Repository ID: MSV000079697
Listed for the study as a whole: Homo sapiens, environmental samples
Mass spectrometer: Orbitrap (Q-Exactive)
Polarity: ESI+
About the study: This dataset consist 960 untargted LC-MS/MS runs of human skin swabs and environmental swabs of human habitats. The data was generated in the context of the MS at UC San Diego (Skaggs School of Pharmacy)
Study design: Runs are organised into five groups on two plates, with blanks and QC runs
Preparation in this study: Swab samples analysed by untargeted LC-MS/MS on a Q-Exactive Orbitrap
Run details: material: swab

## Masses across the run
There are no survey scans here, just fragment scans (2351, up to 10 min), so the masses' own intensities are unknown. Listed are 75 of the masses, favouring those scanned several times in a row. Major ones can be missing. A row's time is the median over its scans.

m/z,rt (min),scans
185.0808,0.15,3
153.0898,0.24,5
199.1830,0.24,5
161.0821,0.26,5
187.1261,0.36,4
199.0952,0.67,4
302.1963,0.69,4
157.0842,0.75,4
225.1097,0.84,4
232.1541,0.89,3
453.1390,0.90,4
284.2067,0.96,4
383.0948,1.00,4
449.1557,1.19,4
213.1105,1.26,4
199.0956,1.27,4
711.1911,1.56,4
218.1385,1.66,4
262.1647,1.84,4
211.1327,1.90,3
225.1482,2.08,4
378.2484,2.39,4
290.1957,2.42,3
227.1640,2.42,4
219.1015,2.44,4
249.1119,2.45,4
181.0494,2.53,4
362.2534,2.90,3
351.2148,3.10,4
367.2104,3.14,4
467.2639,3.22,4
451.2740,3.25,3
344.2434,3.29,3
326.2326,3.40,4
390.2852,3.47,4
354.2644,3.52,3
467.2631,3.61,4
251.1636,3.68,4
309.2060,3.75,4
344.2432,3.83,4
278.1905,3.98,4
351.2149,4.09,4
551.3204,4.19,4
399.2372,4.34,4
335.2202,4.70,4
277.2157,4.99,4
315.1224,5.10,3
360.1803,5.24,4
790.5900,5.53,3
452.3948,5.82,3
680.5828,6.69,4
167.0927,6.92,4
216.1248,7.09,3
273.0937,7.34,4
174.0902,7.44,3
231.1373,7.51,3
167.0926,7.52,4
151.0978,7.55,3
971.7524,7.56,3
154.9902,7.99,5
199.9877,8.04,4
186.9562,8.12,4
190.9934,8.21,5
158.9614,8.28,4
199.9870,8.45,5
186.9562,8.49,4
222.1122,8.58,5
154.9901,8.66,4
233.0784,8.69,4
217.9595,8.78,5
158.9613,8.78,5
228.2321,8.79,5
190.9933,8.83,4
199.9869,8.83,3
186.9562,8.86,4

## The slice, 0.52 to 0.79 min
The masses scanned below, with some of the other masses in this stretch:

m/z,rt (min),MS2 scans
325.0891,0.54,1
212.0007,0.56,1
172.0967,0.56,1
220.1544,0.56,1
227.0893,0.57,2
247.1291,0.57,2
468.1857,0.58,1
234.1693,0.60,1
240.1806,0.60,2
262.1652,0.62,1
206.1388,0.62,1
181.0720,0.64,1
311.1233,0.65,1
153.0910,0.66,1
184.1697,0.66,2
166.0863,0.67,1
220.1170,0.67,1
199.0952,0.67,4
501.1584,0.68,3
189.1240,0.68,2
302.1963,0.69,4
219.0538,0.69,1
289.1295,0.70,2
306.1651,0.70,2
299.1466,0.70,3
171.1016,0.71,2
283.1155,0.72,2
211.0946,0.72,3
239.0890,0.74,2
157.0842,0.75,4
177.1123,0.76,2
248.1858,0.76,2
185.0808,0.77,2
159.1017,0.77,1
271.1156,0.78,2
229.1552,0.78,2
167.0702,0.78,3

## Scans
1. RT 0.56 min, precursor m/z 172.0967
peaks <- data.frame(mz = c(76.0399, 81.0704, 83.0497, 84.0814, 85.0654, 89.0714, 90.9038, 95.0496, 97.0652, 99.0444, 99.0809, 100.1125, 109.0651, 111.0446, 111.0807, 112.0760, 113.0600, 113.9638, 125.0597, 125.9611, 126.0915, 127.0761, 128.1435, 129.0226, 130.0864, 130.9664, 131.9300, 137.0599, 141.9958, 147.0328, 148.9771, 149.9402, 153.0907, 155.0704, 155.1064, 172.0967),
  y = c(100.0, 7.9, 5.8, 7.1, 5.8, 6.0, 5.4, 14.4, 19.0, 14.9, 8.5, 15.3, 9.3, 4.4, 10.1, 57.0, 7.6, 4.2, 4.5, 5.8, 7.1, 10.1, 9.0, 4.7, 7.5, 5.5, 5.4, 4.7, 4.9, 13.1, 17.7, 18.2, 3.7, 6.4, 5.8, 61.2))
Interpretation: Peaks explained: 112.0760 C6H10NO+, 100.1125 C6H14N+, 99.0444 C5H7O2+, 97.0652 C6H9O+, 95.0496 C6H7O+, 76.0399 C2H6NO2+. Composition C8H14NO3+; not identified further. (p = 1.00)

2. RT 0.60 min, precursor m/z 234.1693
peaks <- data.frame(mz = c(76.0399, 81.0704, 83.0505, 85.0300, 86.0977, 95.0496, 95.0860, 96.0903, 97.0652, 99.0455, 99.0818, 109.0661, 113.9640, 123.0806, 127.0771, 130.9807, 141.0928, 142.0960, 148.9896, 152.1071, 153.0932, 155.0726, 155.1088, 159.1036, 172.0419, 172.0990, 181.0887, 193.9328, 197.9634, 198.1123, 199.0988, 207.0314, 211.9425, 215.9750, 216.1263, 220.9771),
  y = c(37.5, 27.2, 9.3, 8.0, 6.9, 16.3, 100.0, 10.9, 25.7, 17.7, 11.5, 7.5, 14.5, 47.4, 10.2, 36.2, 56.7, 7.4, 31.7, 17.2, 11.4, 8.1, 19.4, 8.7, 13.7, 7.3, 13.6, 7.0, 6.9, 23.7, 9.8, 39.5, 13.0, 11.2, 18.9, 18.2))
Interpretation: Best ion formula, uncertain: C11H24NO4+. This scan alone may not settle the call. Some main peaks are unassigned, so the spectrum may be mixed.

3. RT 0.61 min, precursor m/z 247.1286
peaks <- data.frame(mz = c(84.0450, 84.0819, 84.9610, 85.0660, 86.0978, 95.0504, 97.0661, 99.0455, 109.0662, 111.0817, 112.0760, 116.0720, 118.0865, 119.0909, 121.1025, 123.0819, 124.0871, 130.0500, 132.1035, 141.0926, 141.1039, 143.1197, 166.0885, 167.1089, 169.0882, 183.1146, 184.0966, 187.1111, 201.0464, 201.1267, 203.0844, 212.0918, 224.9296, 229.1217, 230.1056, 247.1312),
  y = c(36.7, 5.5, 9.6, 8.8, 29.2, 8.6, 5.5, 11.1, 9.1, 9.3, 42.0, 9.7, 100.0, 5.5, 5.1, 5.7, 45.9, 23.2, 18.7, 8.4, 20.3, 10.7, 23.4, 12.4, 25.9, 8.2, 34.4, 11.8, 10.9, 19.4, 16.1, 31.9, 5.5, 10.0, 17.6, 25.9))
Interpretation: Fragments: 118.0865 C5H12NO2+, 112.0760 C6H10NO+. Ion C10H19N2O5+, likely [M+H]+ of C10H18N2O5; structure open.

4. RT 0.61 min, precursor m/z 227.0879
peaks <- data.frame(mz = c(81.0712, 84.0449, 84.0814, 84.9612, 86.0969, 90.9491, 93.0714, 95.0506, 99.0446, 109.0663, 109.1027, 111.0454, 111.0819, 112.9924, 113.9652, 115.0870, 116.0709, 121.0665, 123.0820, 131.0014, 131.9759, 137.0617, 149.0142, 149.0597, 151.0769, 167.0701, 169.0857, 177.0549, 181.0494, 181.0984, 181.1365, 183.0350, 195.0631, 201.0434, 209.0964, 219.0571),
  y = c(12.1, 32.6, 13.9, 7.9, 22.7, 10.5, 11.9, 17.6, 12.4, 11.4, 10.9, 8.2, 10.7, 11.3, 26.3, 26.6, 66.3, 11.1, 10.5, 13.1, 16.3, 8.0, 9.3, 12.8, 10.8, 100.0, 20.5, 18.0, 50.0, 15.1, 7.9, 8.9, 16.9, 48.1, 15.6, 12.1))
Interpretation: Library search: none. Formula: undetermined. Neutral losses: CH4O to 195.0631. By mass alone: 99.0446 C5H7O2+.

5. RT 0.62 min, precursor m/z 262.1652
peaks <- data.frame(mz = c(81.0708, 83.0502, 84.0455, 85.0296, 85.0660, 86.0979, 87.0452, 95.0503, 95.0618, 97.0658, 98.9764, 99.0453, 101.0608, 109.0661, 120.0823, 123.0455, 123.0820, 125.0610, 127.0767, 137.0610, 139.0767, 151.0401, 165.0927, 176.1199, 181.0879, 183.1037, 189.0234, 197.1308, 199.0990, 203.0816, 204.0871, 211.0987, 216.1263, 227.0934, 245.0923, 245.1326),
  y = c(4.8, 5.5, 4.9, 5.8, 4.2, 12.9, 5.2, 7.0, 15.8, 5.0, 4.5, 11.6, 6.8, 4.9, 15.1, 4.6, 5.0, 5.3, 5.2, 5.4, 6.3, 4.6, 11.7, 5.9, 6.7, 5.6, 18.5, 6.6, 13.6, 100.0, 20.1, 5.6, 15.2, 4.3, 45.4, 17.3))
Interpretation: Best ion formula, uncertain: C12H24NO5+. This scan alone may not settle the call. Some main peaks are unassigned, so the spectrum may be mixed.

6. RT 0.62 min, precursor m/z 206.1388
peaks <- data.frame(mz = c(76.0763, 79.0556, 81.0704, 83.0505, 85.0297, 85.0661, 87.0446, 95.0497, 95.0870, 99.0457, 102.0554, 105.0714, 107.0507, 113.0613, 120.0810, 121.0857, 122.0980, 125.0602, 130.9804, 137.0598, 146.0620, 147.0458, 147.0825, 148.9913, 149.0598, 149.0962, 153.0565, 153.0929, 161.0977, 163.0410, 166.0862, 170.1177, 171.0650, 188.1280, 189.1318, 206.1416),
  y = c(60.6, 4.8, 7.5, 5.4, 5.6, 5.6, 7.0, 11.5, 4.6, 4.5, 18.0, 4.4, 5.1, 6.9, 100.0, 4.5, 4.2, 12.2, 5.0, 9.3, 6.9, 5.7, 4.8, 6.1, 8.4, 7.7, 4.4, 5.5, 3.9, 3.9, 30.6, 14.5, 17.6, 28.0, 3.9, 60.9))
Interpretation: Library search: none. Formula: undetermined. Neutral losses: H2O to 188.1280, 2 H2O to 170.1177. By mass alone: 102.0554 C4H8NO2+, 87.0446 C4H7O2+, 76.0763 C3H10NO+.

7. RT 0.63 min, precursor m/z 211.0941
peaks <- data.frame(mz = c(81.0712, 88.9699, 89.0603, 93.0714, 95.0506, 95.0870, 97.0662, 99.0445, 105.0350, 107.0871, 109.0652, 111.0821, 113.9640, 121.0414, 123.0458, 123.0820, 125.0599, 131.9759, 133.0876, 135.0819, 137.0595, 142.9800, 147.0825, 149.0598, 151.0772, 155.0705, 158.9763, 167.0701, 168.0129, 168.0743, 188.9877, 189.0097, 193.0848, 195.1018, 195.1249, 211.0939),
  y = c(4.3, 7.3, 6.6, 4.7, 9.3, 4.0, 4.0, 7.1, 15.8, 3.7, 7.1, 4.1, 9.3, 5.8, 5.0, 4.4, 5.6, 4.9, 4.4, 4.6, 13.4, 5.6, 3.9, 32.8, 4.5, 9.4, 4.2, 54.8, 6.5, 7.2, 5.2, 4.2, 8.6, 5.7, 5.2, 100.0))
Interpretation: Assigned product ions: 155.0705 C8H11O3+, 137.0595 C8H9O2+, 109.0652 C7H9O+. Best ion formula, uncertain: C9H16NaO4+.

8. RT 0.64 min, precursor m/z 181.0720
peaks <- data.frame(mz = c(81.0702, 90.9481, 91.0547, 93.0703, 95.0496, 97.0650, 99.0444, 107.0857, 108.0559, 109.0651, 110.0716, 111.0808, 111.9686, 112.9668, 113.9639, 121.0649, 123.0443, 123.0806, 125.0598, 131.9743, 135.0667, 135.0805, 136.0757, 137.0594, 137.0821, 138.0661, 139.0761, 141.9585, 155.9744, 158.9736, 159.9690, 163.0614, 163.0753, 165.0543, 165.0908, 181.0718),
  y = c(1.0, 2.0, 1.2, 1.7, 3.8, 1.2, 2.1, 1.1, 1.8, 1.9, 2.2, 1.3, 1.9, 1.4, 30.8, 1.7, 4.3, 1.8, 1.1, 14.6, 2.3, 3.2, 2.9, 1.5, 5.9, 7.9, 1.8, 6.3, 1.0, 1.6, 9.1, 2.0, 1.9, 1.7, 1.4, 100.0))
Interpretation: Best ion formula, uncertain: C7H9N4O2+.

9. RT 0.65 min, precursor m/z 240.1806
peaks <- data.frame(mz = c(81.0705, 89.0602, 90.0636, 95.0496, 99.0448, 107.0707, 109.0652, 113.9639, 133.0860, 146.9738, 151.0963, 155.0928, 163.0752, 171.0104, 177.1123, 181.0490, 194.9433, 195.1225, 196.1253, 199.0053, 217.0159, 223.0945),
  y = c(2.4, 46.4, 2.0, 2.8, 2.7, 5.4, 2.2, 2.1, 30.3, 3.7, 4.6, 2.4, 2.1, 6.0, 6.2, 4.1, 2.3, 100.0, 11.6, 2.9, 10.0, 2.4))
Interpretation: Assigned ions: 195.1225 C8H19O5+, 89.0602 C4H9O2+. Likely 3,6,9,12-Tetraoxatetradecan-1-ol, CCOCCOCCOCCOCCO (C10H22O5, [M+NH4]+). (p = 0.71). Class: Organooxygen compounds.
Structure candidates for C10H22O5 [M+NH4]+, most likely first:
3,6,9,12-Tetraoxatetradecan-1-ol, CCOCCOCCOCCOCCO 71%
not listed 29%

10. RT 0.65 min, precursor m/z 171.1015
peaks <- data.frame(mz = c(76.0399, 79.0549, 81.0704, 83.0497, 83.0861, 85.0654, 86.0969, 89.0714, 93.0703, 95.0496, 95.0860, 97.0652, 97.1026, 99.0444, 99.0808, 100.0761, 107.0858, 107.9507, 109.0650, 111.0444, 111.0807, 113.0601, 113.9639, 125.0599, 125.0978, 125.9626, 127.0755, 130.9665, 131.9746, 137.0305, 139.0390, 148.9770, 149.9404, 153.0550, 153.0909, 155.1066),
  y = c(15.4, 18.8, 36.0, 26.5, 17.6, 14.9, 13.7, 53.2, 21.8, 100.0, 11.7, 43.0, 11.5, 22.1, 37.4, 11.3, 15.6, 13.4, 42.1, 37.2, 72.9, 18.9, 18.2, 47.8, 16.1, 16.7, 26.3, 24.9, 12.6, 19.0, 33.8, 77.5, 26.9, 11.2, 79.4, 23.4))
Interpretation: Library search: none. Formula: undetermined. Neutral losses: H2O to 153.0909, C2H6O to 125.0599, C2H4O2 to 111.0807, CH2O2 + H2O to 107.0858. By mass alone: 125.0599 C7H9O2+, 111.0807 C7H11O+, 109.0650 C7H9O+, 97.0652 C6H9O+, 95.0496 C6H7O+.

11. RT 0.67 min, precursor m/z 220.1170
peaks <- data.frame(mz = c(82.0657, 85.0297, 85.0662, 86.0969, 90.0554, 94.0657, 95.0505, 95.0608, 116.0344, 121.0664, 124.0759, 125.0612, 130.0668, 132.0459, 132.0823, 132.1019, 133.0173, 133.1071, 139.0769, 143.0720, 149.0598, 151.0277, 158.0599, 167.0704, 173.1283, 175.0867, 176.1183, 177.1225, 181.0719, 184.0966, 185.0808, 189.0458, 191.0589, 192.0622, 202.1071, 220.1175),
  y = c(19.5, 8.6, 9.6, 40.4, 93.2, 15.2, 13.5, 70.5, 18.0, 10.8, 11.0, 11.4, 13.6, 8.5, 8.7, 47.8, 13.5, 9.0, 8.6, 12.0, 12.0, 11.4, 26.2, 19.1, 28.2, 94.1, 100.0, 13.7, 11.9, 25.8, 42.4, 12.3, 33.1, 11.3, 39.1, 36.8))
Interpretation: Assigned ions: 185.0808 C9H13O4+, 132.1019 C6H14NO2+, 90.0554 C3H8NO2+, 86.0969 C5H12N+. Best ion formula, uncertain: C9H18NO5+.

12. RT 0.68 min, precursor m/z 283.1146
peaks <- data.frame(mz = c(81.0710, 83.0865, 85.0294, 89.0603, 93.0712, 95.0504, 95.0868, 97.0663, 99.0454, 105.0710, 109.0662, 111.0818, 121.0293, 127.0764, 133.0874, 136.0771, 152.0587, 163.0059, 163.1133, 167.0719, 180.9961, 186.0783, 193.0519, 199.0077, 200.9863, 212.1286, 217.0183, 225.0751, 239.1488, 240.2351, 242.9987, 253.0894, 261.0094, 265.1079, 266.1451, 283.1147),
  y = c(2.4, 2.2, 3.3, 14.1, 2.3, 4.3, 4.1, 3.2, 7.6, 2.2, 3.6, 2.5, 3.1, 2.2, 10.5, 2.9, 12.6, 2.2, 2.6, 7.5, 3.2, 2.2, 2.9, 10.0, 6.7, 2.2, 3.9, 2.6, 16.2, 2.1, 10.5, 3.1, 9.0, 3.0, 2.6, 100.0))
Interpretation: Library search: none. Formula: undetermined. By mass alone: 89.0603 C4H9O2+. Often a marker: 89.0603 (polyethylene glycol unit); isomers are possible.

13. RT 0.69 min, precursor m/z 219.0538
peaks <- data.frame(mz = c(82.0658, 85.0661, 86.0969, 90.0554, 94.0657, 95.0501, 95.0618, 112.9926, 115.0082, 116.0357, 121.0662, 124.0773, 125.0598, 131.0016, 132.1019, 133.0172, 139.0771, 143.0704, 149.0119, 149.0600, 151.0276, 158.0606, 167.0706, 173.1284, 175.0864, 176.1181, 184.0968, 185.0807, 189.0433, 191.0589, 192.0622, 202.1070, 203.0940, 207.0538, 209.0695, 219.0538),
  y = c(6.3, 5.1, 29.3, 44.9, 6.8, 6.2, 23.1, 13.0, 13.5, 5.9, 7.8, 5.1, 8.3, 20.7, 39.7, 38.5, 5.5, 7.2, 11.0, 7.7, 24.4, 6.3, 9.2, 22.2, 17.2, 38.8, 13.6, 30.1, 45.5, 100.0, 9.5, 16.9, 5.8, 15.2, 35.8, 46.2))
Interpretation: Reads as iron adduct ion (FeC5H15N4O2+). This scan alone may not settle the call. (p = 0.87)

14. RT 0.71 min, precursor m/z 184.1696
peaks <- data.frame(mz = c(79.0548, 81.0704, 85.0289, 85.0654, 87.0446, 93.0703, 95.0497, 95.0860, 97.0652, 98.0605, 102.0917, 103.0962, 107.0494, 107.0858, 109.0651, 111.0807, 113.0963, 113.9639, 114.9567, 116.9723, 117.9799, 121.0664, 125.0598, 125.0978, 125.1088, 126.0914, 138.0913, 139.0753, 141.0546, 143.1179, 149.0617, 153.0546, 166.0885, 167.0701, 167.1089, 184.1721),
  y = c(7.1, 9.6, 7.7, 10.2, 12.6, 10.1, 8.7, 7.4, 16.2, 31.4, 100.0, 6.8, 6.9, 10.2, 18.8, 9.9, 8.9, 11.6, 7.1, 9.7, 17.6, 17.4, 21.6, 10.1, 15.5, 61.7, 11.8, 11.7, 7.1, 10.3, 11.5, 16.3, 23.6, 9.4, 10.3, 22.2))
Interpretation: Assigned ions: 126.0914 C7H12NO+, 102.0917 C5H12NO+, 98.0605 C5H8NO+, 97.0652 C6H9O+. Best ion formula, uncertain: C11H22NO+. (p = 0.81)

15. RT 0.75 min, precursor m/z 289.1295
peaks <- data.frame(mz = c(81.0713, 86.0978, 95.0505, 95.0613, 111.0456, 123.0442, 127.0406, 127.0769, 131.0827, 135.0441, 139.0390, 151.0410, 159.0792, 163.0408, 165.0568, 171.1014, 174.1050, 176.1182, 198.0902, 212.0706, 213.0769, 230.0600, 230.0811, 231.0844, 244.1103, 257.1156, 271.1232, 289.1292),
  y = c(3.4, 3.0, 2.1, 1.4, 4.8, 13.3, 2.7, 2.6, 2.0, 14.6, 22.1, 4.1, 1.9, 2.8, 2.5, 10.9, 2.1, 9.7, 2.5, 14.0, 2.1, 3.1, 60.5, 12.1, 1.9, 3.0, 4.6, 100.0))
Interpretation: Ion C14H17N4O3+, likely [M+H]+ of C14H16N4O3; structure open. (p = 0.77)

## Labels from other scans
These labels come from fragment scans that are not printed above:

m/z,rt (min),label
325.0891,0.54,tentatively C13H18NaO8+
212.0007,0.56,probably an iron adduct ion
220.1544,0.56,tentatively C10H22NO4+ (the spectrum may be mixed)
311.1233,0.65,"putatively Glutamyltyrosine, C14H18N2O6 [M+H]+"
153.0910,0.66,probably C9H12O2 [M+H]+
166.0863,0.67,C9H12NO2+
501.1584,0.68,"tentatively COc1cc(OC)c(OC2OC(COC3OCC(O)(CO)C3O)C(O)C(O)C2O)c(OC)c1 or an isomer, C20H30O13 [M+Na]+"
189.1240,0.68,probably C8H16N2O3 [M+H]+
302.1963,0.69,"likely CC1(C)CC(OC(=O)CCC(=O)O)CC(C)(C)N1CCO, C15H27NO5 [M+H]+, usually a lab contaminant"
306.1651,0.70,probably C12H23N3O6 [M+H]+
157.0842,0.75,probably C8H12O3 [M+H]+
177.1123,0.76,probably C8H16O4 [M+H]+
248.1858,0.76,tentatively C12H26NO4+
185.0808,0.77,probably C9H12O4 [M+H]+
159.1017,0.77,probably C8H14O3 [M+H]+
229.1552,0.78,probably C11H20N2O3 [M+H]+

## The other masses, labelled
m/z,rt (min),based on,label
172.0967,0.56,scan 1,C8H14NO3+
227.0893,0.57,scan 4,unknown
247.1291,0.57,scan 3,probably C10H18N2O5 [M+H]+
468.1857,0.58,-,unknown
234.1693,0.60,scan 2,tentatively C11H24NO4+ (the spectrum may be mixed)
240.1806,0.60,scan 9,"likely 3,6,9,12-Tetraoxatetradecan-1-ol, C10H22O5 [M+NH4]+, usually a lab contaminant"
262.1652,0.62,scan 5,tentatively C12H24NO5+ (the spectrum may be mixed)
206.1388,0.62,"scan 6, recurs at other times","unknown (perhaps background, or a peak's tail)"
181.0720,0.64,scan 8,tentatively C7H9N4O2+
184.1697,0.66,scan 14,tentatively C11H22NO+
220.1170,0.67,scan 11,tentatively C9H18NO5+
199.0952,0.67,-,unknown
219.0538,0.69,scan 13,probably an iron adduct ion
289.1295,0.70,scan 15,probably C14H16N4O3 [M+H]+
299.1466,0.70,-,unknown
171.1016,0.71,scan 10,unknown
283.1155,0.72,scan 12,unknown
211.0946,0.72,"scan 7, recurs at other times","tentatively C9H16NaO4+ (perhaps background, or a peak's tail)"
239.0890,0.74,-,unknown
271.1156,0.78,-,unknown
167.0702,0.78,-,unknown